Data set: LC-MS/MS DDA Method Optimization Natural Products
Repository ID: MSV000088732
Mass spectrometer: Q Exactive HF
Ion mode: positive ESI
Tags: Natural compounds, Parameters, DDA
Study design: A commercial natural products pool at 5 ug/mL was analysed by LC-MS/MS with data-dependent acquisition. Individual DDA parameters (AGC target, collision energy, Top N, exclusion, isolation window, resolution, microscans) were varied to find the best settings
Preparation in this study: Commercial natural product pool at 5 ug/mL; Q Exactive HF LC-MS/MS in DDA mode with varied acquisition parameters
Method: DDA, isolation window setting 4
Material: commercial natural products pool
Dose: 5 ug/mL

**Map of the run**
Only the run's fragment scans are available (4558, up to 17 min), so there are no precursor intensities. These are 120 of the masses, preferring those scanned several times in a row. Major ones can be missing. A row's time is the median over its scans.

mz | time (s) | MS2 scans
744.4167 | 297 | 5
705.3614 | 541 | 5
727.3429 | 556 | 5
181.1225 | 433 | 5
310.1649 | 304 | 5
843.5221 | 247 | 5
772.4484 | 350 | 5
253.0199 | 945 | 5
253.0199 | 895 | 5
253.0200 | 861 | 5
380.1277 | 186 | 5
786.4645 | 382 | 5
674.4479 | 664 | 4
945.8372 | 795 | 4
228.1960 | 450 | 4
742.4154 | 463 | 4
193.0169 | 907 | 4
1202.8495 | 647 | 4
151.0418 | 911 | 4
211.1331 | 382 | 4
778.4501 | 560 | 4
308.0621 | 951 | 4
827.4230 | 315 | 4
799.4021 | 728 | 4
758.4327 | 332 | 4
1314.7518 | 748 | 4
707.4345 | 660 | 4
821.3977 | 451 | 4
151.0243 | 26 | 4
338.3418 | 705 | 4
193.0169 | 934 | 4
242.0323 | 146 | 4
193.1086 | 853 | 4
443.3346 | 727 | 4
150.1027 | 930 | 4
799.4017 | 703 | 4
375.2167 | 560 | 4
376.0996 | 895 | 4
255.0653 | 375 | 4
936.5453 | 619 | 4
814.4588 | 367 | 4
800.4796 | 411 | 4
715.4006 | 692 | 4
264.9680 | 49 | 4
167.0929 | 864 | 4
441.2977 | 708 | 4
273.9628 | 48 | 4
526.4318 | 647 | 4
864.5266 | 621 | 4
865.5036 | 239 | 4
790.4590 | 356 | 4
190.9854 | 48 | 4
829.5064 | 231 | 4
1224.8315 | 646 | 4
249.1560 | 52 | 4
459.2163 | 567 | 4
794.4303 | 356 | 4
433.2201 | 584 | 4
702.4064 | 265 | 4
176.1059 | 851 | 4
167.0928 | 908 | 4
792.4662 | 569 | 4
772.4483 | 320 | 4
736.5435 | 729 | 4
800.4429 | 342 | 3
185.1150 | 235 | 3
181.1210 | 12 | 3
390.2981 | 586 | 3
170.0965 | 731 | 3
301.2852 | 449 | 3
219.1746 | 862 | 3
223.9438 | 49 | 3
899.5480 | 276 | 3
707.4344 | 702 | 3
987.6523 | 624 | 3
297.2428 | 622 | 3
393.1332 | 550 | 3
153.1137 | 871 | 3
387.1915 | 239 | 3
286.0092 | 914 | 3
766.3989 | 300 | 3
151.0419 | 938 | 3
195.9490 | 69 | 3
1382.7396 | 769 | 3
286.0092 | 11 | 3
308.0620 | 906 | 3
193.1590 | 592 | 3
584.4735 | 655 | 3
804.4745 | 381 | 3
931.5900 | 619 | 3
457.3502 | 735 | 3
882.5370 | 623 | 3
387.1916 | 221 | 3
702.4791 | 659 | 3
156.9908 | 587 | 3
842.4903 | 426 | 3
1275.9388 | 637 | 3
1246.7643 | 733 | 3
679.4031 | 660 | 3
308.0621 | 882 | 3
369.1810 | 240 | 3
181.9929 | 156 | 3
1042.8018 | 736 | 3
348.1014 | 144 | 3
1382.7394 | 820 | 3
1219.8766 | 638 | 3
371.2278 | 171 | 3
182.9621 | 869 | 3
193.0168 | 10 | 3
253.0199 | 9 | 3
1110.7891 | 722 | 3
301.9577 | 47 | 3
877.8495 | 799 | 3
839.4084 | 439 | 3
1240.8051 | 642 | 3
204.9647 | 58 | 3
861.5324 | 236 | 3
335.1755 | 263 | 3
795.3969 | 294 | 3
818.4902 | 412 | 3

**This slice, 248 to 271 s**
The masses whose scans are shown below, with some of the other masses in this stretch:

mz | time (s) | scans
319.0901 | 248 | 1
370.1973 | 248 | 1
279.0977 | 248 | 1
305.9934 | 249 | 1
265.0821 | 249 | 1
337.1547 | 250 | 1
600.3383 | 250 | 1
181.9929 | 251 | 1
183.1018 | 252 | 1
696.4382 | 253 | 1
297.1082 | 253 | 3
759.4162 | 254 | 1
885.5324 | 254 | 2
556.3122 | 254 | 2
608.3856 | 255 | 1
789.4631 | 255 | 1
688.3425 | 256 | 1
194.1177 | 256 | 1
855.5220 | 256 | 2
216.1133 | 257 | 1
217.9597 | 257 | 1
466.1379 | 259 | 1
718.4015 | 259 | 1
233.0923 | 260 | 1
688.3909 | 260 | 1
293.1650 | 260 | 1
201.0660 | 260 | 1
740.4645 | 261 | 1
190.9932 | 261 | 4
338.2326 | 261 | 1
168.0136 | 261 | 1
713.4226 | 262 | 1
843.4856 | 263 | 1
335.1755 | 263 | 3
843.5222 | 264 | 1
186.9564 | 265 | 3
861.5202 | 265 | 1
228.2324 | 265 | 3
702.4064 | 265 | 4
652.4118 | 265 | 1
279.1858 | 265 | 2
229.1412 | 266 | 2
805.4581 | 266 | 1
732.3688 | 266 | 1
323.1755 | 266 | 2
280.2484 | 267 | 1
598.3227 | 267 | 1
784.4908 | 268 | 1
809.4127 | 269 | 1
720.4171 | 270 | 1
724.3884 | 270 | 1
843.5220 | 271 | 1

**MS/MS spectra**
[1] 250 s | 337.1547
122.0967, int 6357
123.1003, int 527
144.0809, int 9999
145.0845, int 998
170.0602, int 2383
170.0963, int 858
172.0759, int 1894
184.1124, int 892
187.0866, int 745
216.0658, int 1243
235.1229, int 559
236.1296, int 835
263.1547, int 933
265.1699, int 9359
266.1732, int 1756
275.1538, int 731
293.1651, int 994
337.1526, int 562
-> Ion C20H21N2O3+, likely [M+H]+ of C20H20N2O3; structure open. (p = 0.73).
Assigned peaks: 337.1526: C20H21N2O3+ (precursor); 293.1651: C19H21N2O+ loss of CO2; 275.1538: C19H19N2+ loss of CH2O3; 265.1699: C18H21N2+ loss of C2O3; 263.1547: C18H19N2+ loss of C2H2O3; 235.1229: C16H15N2+; 216.0658: C12H10NO3+; 187.0866: C11H11N2O+; 184.1124: C13H14N+; 172.0759: C11H10NO+; 170.0963: C12H12N+; 170.0602: C11H8NO+; 144.0809: C10H10N+; 122.0967: C8H12N+

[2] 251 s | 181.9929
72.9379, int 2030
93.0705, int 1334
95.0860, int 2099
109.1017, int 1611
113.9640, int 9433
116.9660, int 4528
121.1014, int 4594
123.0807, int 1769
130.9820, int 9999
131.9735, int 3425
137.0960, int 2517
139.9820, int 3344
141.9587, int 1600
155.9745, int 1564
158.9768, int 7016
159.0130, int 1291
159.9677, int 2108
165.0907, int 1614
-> Likely inorganic or metal-containing ion. (p = 0.80)

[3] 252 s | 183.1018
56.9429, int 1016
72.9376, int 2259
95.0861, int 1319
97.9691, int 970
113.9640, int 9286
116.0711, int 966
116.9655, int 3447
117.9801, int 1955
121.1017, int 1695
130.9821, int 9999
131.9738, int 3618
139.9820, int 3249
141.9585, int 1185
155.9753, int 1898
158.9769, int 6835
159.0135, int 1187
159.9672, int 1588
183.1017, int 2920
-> Best ion formula, uncertain: C10H15O3+. Some main peaks are unassigned, so the spectrum may be mixed.

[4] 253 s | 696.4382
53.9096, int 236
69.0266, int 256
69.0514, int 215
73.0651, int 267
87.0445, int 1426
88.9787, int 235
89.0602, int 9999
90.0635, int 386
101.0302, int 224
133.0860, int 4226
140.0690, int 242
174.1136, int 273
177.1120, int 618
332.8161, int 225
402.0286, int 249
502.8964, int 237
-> [M+NH4]+ of C30H62O16, probably HO-PEG15-OH, OCCOCCOCCOCCOCCOCCOCCOCCOCCOCCOCCOCCOCCOCCOCCO. (p = 0.87).
Possible structures for C30H62O16 [M+NH4]+ (probability): HO-PEG15-OH, OCCOCCOCCOCCOCCOCCOCCOCCOCCOCCOCCOCCOCCOCCOCCO, p=0.87; something else, p=0.13
Assigned peaks: 177.1120: C8H17O4+ from *CCOCCOCCOCCO; 133.0860: C6H13O3+ from *CCOCCOCCO; 89.0602: C4H9O2+ from *CCOCCO; 87.0445: C4H7O2+

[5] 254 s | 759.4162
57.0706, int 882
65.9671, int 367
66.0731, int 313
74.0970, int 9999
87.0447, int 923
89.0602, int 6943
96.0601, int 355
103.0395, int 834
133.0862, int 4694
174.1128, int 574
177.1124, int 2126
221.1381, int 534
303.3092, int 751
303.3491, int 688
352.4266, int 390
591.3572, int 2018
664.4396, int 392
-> By mass alone: 174.1128 C8H16NO3+, 133.0862 C6H13O3+, 103.0395 C4H7O3+, 89.0602 C4H9O2+.

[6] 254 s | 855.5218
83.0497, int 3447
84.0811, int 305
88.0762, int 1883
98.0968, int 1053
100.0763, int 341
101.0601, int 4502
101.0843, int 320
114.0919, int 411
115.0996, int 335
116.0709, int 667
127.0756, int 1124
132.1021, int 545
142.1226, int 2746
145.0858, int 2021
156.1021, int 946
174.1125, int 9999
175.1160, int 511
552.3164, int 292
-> Tentatively C=COC1C(O)CC(=O)OC(C)CC=CC=CC(OC2CCC(N(C)C)C(C)O2)C(C)CC(CC=O)C1OC1OC(C)C(OC2CC(C)(O)C(O)C(C)O2)C(N(C)C)C1O or a related isomer (C44H74N2O14, [M+H]+). (p = 0.53).
Possible structures for C44H74N2O14 [M+H]+ (probability): C=COC1C(O)CC(=O)OC(C)CC=CC=CC(OC2CCC(N(C)C)C(C)O2)C(C)CC(CC=O)C1OC1OC(C)C(OC2CC(C)(O)C(O)C(C)O2)C(N(C)C)C1O, p=0.35; 17-Methylenespiramycin, C=C(C=O)C1CC(C)C(OC2CCC(N(C)C)C(C)O2)C=CC=CCC(C)OC(=O)CC(O)C(OC)C1OC1OC(C)C(OC2CC(C)(O)C(O)C(C)O2)C(N(C)C)C1O, p=0.29; CC(=O)OC1CC(=O)OC(C)CC=CC=CC(OC2CCC(N(C)C)C(C)O2)C(C)CC(CC=O)C(OC2OC(C)C(OC3CC(C)(O)C(O)C(C)O3)C(N(C)C)C2O)C1, p=0.03; something else, p=0.33
Assigned peaks: 174.1125: C8H16NO3+; 156.1021: C8H14NO2+; 145.0858: C7H13O3+; 142.1226: C8H16NO+; 132.1021: C6H14NO2+; 127.0756: C7H11O2+; 116.0709: C5H10NO2+; 114.0919: C6H12NO+; 101.0601: C5H9O2+; 98.0968: C6H12N+; 88.0762: C4H10NO+; 83.0497: C5H7O+

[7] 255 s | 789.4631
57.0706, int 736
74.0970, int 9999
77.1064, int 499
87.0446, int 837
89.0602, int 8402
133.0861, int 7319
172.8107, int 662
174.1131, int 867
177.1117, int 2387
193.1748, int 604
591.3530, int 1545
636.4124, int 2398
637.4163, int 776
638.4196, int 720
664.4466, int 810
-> By mass alone: 174.1131 C8H16NO3+, 133.0861 C6H13O3+, 89.0602 C4H9O2+, 87.0446 C4H7O2+.

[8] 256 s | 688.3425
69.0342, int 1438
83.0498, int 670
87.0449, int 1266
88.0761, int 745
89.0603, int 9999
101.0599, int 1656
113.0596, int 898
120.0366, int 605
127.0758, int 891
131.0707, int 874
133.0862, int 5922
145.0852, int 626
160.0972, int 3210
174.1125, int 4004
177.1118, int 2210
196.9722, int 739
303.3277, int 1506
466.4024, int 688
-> By mass alone: 174.1125 C8H16NO3+, 160.0972 C7H14NO3+, 133.0862 C6H13O3+, 131.0707 C6H11O3+, 127.0758 C7H11O2+, 113.0596 C6H9O2+, 101.0599 C5H9O2+, 89.0603 C4H9O2+, 88.0761 C4H10NO+.

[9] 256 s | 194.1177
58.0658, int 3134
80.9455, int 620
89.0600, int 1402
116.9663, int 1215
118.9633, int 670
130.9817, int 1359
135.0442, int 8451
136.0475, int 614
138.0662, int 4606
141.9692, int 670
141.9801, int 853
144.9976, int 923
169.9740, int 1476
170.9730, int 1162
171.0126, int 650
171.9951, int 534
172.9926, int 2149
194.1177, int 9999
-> Ion C11H16NO2+, likely [M+H]+ of C11H15NO2; structure open.

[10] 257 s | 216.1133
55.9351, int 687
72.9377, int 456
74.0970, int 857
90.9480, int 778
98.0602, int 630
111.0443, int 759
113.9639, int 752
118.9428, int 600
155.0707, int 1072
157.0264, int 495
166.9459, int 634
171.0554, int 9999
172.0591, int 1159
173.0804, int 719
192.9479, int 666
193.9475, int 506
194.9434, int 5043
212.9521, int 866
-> Precursor loses C2H7N to 171.0554. By mass alone: 98.0602 C5H8NO+, 74.0970 C4H12N+.

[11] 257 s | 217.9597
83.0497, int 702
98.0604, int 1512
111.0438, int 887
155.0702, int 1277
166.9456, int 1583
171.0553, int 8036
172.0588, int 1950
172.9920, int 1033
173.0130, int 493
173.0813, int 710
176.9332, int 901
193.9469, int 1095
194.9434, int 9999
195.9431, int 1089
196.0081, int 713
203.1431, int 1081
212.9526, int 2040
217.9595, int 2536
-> Likely inorganic or metal-containing ion. This scan alone may not settle the call. (p = 0.78)

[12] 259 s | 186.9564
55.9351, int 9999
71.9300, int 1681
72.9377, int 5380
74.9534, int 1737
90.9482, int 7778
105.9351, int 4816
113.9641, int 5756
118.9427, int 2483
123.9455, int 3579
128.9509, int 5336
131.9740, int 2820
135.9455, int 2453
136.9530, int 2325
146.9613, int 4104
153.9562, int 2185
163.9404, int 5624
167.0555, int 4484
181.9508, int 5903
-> Likely inorganic or metal-containing ion. (p = 0.80)

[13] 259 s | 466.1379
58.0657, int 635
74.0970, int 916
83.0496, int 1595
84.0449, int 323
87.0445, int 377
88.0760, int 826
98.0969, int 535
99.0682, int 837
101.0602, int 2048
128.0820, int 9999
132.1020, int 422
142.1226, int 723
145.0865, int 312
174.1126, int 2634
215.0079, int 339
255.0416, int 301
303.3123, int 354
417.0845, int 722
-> By mass alone: 174.1126 C8H16NO3+, 142.1226 C8H16NO+, 128.0820 C5H10N3O+, 101.0602 C5H9O2+, 98.0969 C6H12N+, 88.0760 C4H10NO+, 83.0496 C5H7O+, 74.0970 C4H12N+. Candidate ion formulas, none certain: C21H25ClN3O7+ 0.34.

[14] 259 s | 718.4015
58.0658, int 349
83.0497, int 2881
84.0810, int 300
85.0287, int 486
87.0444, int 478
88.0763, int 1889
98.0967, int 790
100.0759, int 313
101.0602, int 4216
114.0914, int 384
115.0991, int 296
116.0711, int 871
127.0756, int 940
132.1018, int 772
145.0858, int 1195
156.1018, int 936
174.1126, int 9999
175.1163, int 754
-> Tentatively COC1C(O)CC(=O)OC(C)C(O)C=CC=CC(O)C(C)CC(CC=O)C1OC1OC(C)C(OC2CC(C)(O)C(O)C(C)O2)C(N(C)C)C1O or a related isomer (C35H59NO14, [M+H]+). (p = 0.53). Class: Organooxygen compounds.
Possible structures for C35H59NO14 [M+H]+ (probability): COC1C(O)CC(=O)OC(C)C(O)C=CC=CC(O)C(C)CC(CC=O)C1OC1OC(C)C(OC2CC(C)(O)C(O)C(C)O2)C(N(C)C)C1O, p=0.35; something else, p=0.65
Assigned peaks: 174.1126: C8H16NO3+; 156.1018: C8H14NO2+; 145.0858: C7H13O3+; 132.1018: C6H14NO2+; 127.0756: C7H11O2+; 116.0711: C5H10NO2+; 101.0602: C5H9O2+; 98.0967: C6H12N+; 88.0763: C4H10NO+; 87.0444: C4H7O2+; 85.0287: C4H5O2+; 83.0497: C5H7O+

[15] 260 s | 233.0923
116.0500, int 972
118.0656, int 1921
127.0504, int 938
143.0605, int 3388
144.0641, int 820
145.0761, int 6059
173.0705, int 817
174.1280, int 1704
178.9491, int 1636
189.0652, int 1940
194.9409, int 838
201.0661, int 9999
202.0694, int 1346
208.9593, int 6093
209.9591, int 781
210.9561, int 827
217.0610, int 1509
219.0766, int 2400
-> Best ion formula, uncertain: C12H13N2O3+. This ion alone may not settle the call. (p = 0.58).
Assigned peaks: 219.0766: C11H11N2O3+ loss of CH2; 217.0610: C11H9N2O3+ loss of CH4; 201.0661: C11H9N2O2+ loss of CH4O; 189.0652: C10H9N2O2+ loss of C2H4O; 173.0705: C10H9N2O+ loss of C2H4O2; 145.0761: C9H9N2+ loss of C3H4O3; 143.0605: C9H7N2+ loss of C3H6O3; 127.0504: C5H7N2O2+; 118.0656: C8H8N+; 116.0500: C8H6N+

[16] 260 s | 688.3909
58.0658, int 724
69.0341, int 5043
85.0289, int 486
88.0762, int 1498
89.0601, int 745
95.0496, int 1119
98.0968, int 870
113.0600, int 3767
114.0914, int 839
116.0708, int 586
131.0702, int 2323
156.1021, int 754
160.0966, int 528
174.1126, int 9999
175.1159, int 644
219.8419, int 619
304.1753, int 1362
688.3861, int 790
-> Best ion formula, uncertain: C34H58NO13+. (p = 0.89). Class: Organooxygen compounds.
Assigned peaks: 688.3861: C34H58NO13+ (precursor); 304.1753: C14H26NO6+; 174.1126: C8H16NO3+; 160.0966: C7H14NO3+; 156.1021: C8H14NO2+; 131.0702: C6H11O3+; 116.0708: C5H10NO2+; 114.0914: C6H12NO+; 113.0600: C6H9O2+; 98.0968: C6H12N+; 95.0496: C6H7O+; 89.0601: C4H9O2+; 88.0762: C4H10NO+; 85.0289: C4H5O2+; 69.0341: C4H5O+; 58.0658: C3H8N+

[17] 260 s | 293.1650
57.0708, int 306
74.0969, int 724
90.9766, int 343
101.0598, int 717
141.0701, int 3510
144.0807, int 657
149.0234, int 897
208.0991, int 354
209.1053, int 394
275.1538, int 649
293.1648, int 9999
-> Composition C19H21N2O+; not identified further. (p = 0.97).
Assigned peaks: 293.1648: C19H21N2O+ (precursor); 275.1538: C19H19N2+ loss of H2O; 208.0991: C14H12N2+•; 144.0807: C10H10N+; 141.0701: C11H9+; 74.0969: C4H12N+; 57.0708: C4H9+

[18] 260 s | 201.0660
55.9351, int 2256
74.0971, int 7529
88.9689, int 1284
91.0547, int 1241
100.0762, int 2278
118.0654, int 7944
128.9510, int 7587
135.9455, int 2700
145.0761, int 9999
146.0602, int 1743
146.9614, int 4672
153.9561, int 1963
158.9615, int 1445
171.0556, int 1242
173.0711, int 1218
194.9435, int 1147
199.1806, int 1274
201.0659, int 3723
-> Composition C11H9N2O2+; not identified further. Possibly formed in the source. Some main peaks are unassigned, so the spectrum may be mixed.

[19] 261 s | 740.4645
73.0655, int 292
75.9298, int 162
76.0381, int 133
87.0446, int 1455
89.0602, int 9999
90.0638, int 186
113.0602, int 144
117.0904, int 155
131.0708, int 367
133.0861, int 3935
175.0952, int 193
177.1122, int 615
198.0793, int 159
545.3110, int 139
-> [M+NH4]+ of C32H66O17, probably HO-PEG16-OH, OCCOCCOCCOCCOCCOCCOCCOCCOCCOCCOCCOCCOCCOCCOCCOCCO. (p = 0.84). Class: Organooxygen compounds.
Possible structures for C32H66O17 [M+NH4]+ (probability): HO-PEG16-OH, OCCOCCOCCOCCOCCOCCOCCOCCOCCOCCOCCOCCOCCOCCOCCOCCO, p=0.84; something else, p=0.16
Assigned peaks: 177.1122: C8H17O4+ from *CCOCCOCCOCCO; 133.0861: C6H13O3+ from *CCOCCOCCO; 89.0602: C4H9O2+ from *CCOCCO; 87.0446: C4H7O2+

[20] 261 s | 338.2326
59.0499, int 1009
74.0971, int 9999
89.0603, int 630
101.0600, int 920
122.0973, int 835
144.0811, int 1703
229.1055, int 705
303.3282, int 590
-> Best ion formula, uncertain: C19H32NO4+. (p = 0.73).
Assigned peaks: 144.0811: C10H10N+; 122.0973: C8H12N+; 101.0600: C5H9O2+; 74.0971: C4H12N+; 59.0499: C3H7O+

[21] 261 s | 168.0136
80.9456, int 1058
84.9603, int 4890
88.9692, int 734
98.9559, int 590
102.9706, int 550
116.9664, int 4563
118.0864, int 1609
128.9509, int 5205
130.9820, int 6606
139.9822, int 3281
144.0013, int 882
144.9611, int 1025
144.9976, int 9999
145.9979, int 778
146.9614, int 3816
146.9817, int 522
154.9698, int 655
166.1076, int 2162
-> Likely inorganic or metal-containing ion. (p = 0.80)

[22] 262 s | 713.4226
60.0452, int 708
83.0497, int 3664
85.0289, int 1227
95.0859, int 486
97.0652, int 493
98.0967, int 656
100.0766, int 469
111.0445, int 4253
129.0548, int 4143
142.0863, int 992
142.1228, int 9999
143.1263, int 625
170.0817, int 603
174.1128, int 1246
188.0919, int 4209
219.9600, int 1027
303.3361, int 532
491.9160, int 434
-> Ion C36H61N2O12+, likely [M+H]+ of C36H60N2O12; structure open. (p = 0.76).
Possible structures for C36H60N2O12 [M+H]+ (probability): COC1C(O)CC(=O)OC(C)CC=CC=CC(OC2CCC(N(C)C)C(C)O2)C(C)CC(CC=O)C1OC1OC(C)C(O)C(NC(C)=O)C1O (in silico), p=0.20; something else, p=0.80
Assigned peaks: 219.9600: C4N2O9+•; 188.0919: C8H14NO4+; 174.1128: C8H16NO3+; 170.0817: C8H12NO3+; 142.1228: C8H16NO+; 142.0863: C7H12NO2+; 129.0548: C6H9O3+; 111.0445: C6H7O2+; 100.0766: C5H10NO+; 98.0967: C6H12N+; 97.0652: C6H9O+; 95.0859: C7H11+; 85.0289: C4H5O2+; 83.0497: C5H7O+; 60.0452: C2H6NO+

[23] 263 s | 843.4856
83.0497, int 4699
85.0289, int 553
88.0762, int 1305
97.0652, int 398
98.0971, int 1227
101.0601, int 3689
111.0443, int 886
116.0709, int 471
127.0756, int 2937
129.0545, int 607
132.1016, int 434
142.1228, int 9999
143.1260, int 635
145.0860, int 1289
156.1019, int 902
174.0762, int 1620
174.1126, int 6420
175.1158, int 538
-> Best ion formula, uncertain: C42H71N2O15+. (p = 0.90).
Assigned peaks: 174.1126: C8H16NO3+; 174.0762: C7H12NO4+; 156.1019: C8H14NO2+; 145.0860: C7H13O3+; 142.1228: C8H16NO+; 132.1016: C6H14NO2+; 129.0545: C6H9O3+; 127.0756: C7H11O2+; 116.0709: C5H10NO2+; 111.0443: C6H7O2+; 101.0601: C5H9O2+; 98.0971: C6H12N+; 88.0762: C4H10NO+; 85.0289: C4H5O2+; 83.0497: C5H7O+

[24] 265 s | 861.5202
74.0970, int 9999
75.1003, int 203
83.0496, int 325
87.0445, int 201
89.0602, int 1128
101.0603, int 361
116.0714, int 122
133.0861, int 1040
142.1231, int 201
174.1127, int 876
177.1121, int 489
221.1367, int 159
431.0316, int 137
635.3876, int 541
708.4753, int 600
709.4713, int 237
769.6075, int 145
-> By mass alone: 174.1127 C8H16NO3+, 133.0861 C6H13O3+, 89.0602 C4H9O2+.

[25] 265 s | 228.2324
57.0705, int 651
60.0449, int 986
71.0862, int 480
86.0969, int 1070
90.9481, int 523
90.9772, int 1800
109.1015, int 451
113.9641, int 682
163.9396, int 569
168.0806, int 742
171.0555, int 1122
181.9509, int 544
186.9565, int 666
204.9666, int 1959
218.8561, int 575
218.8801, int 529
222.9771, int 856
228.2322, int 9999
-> Best ion formula, uncertain: C14H30NO+. The call may need more than this one scan.

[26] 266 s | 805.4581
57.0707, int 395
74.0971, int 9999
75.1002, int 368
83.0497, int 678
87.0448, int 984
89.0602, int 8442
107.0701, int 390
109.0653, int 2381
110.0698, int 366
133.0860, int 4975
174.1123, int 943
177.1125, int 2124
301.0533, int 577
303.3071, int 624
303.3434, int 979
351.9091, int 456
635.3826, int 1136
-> By mass alone: 174.1123 C8H16NO3+, 133.0860 C6H13O3+, 109.0653 C7H9O+, 89.0602 C4H9O2+, 83.0497 C5H7O+.

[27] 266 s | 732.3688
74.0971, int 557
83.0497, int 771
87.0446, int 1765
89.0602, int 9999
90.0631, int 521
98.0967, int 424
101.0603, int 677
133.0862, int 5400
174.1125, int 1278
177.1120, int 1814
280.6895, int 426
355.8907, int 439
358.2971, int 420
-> [M+NH4]+ of C28H58O18S; best candidate, uncertain: O=S(=O)(O)OCCOCCOCCOCCOCCOCCOCCOCCOCCOCCOCCOCCOCCOCCO. (p = 0.65).
Possible structures for C28H58O18S [M+NH4]+ (probability): O=S(=O)(O)OCCOCCOCCOCCOCCOCCOCCOCCOCCOCCOCCOCCOCCOCCO, p=0.65; something else, p=0.35
Assigned peaks: 177.1120: C8H17O4+; 174.1125: C8H16NO3+; 133.0862: C6H13O3+; 101.0603: C5H9O2+; 89.0602: C4H9O2+; 87.0446: C4H7O2+; 83.0497: C5H7O+

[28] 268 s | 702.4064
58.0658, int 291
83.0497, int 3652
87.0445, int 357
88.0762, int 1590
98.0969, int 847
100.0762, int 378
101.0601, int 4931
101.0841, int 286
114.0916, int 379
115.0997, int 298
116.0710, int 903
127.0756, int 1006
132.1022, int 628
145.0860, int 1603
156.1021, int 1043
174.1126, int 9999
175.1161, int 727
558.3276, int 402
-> [M+H]+ of C35H59NO13, probably Turimycin, COC1C(O)CC(=O)OC(C)CC=CC=CC(O)C(C)CC(CC=O)C1OC1OC(C)C(OC2CC(C)(O)C(O)C(C)O2)C(N(C)C)C1O. (p = 0.78).
Possible structures for C35H59NO13 [M+H]+ (probability): Turimycin, COC1C(O)CC(=O)OC(C)CC=CC=CC(O)C(C)CC(CC=O)C1OC1OC(C)C(OC2CC(C)(O)C(O)C(C)O2)C(N(C)C)C1O, p=0.78; something else, p=0.22
Assigned peaks: 558.3276: C28H48NO10+; 174.1126: C8H16NO3+; 156.1021: C8H14NO2+; 145.0860: C7H13O3+ from *C1CC(C)(O)C(O)C(C)O1; 132.1022: C6H14NO2+; 127.0756: C7H11O2+; 116.0710: C5H10NO2+; 101.0601: C5H9O2+; 98.0969: C6H12N+; 88.0762: C4H10NO+; 83.0497: C5H7O+

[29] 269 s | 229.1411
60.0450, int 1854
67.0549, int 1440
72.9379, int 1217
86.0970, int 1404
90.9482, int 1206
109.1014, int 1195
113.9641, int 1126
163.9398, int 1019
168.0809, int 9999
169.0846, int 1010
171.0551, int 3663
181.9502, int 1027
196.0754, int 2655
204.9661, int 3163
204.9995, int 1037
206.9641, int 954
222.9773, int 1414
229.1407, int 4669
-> By mass alone: 86.0970 C5H12N+.

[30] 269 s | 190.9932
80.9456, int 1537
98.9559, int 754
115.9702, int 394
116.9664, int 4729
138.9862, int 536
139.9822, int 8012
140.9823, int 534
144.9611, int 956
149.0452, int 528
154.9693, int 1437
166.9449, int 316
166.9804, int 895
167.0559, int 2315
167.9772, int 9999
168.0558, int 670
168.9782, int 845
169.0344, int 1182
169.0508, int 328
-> Likely inorganic or metal-containing ion. (p = 0.80)

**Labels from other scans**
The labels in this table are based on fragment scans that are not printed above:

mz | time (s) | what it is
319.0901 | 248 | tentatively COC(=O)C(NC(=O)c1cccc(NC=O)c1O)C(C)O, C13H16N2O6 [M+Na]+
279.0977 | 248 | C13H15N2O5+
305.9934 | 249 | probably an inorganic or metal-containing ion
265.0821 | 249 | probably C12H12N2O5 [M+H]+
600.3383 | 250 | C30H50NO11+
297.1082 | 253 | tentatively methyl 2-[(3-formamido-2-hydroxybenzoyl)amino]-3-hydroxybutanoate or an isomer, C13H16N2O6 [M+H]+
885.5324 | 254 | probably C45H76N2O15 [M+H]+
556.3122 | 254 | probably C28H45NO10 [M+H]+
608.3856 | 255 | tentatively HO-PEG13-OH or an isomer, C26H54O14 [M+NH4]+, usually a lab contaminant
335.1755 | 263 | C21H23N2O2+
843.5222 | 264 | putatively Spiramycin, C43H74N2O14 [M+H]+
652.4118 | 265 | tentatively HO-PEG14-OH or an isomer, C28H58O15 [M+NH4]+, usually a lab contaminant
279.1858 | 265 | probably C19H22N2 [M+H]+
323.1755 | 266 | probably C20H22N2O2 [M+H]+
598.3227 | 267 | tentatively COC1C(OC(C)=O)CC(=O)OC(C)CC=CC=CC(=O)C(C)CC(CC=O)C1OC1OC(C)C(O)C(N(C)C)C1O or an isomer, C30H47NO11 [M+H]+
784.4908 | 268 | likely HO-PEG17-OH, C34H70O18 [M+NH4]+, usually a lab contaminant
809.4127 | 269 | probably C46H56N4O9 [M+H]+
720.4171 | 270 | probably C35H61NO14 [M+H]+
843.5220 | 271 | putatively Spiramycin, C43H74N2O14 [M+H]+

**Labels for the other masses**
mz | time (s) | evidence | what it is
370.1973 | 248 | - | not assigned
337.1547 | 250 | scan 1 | probably C20H20N2O3 [M+H]+
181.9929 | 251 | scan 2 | probably an inorganic or metal-containing ion
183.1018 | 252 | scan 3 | tentatively C10H15O3+ (the spectrum may be mixed)
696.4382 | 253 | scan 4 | likely HO-PEG15-OH, C30H62O16 [M+NH4]+, usually a lab contaminant
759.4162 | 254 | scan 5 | not assigned
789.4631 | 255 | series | likely an ethoxylated polymer, one of a series 44.026 Da apart in neutral mass
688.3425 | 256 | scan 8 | not assigned
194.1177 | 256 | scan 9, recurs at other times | probably C11H15NO2 [M+H]+ (perhaps background, or a peak's tail)
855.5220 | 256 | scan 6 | tentatively C=COC1C(O)CC(=O)OC(C)CC=CC=CC(OC2CCC(N(C)C)C(C)O2)C(C)CC(CC=O)C1OC1OC(C)C(OC2CC(C)(O)C(O)C(C)O2)C(N(C)C)C1O or an isomer, C44H74N2O14 [M+H]+
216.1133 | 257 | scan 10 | not assigned
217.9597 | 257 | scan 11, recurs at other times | probably an inorganic or metal-containing ion (perhaps background, or a peak's tail)
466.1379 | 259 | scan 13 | not assigned
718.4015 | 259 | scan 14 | tentatively COC1C(O)CC(=O)OC(C)C(O)C=CC=CC(O)C(C)CC(CC=O)C1OC1OC(C)C(OC2CC(C)(O)C(O)C(C)O2)C(N(C)C)C1O or an isomer, C35H59NO14 [M+H]+
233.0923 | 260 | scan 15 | tentatively C12H13N2O3+
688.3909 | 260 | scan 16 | tentatively C34H58NO13+
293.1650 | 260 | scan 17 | C19H21N2O+
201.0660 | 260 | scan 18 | probably C11H9N2O2+ (the spectrum may be mixed)
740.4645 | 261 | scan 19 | likely HO-PEG16-OH, C32H66O17 [M+NH4]+, usually a lab contaminant
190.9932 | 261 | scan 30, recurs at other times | probably an inorganic or metal-containing ion (perhaps background, or a peak's tail)
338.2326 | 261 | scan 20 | tentatively C19H32NO4+
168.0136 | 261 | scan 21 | probably an inorganic or metal-containing ion
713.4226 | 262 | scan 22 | probably C36H60N2O12 [M+H]+
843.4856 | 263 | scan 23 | tentatively C42H71N2O15+
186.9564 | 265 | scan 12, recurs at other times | probably an inorganic or metal-containing ion (perhaps background, or a peak's tail)
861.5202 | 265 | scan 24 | not assigned
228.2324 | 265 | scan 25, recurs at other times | tentatively C14H30NO+ (perhaps background, or a peak's tail)
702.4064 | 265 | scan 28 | likely Turimycin, C35H59NO13 [M+H]+
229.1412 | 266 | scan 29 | not assigned
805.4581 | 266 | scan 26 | not assigned
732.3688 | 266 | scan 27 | tentatively O=S(=O)(O)OCCOCCOCCOCCOCCOCCOCCOCCOCCOCCOCCOCCOCCOCCO, C28H58O18S [M+NH4]+, usually a lab contaminant
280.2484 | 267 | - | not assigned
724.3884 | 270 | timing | probably [M+Na]+ of the molecule that gives 702.4064 (likely Turimycin)

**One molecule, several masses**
- At 265 s, 2 masses probably come from one molecule, likely Turimycin (C35H59NO13): 702.4064 [M+H]+ and 724.3884 [M+Na]+.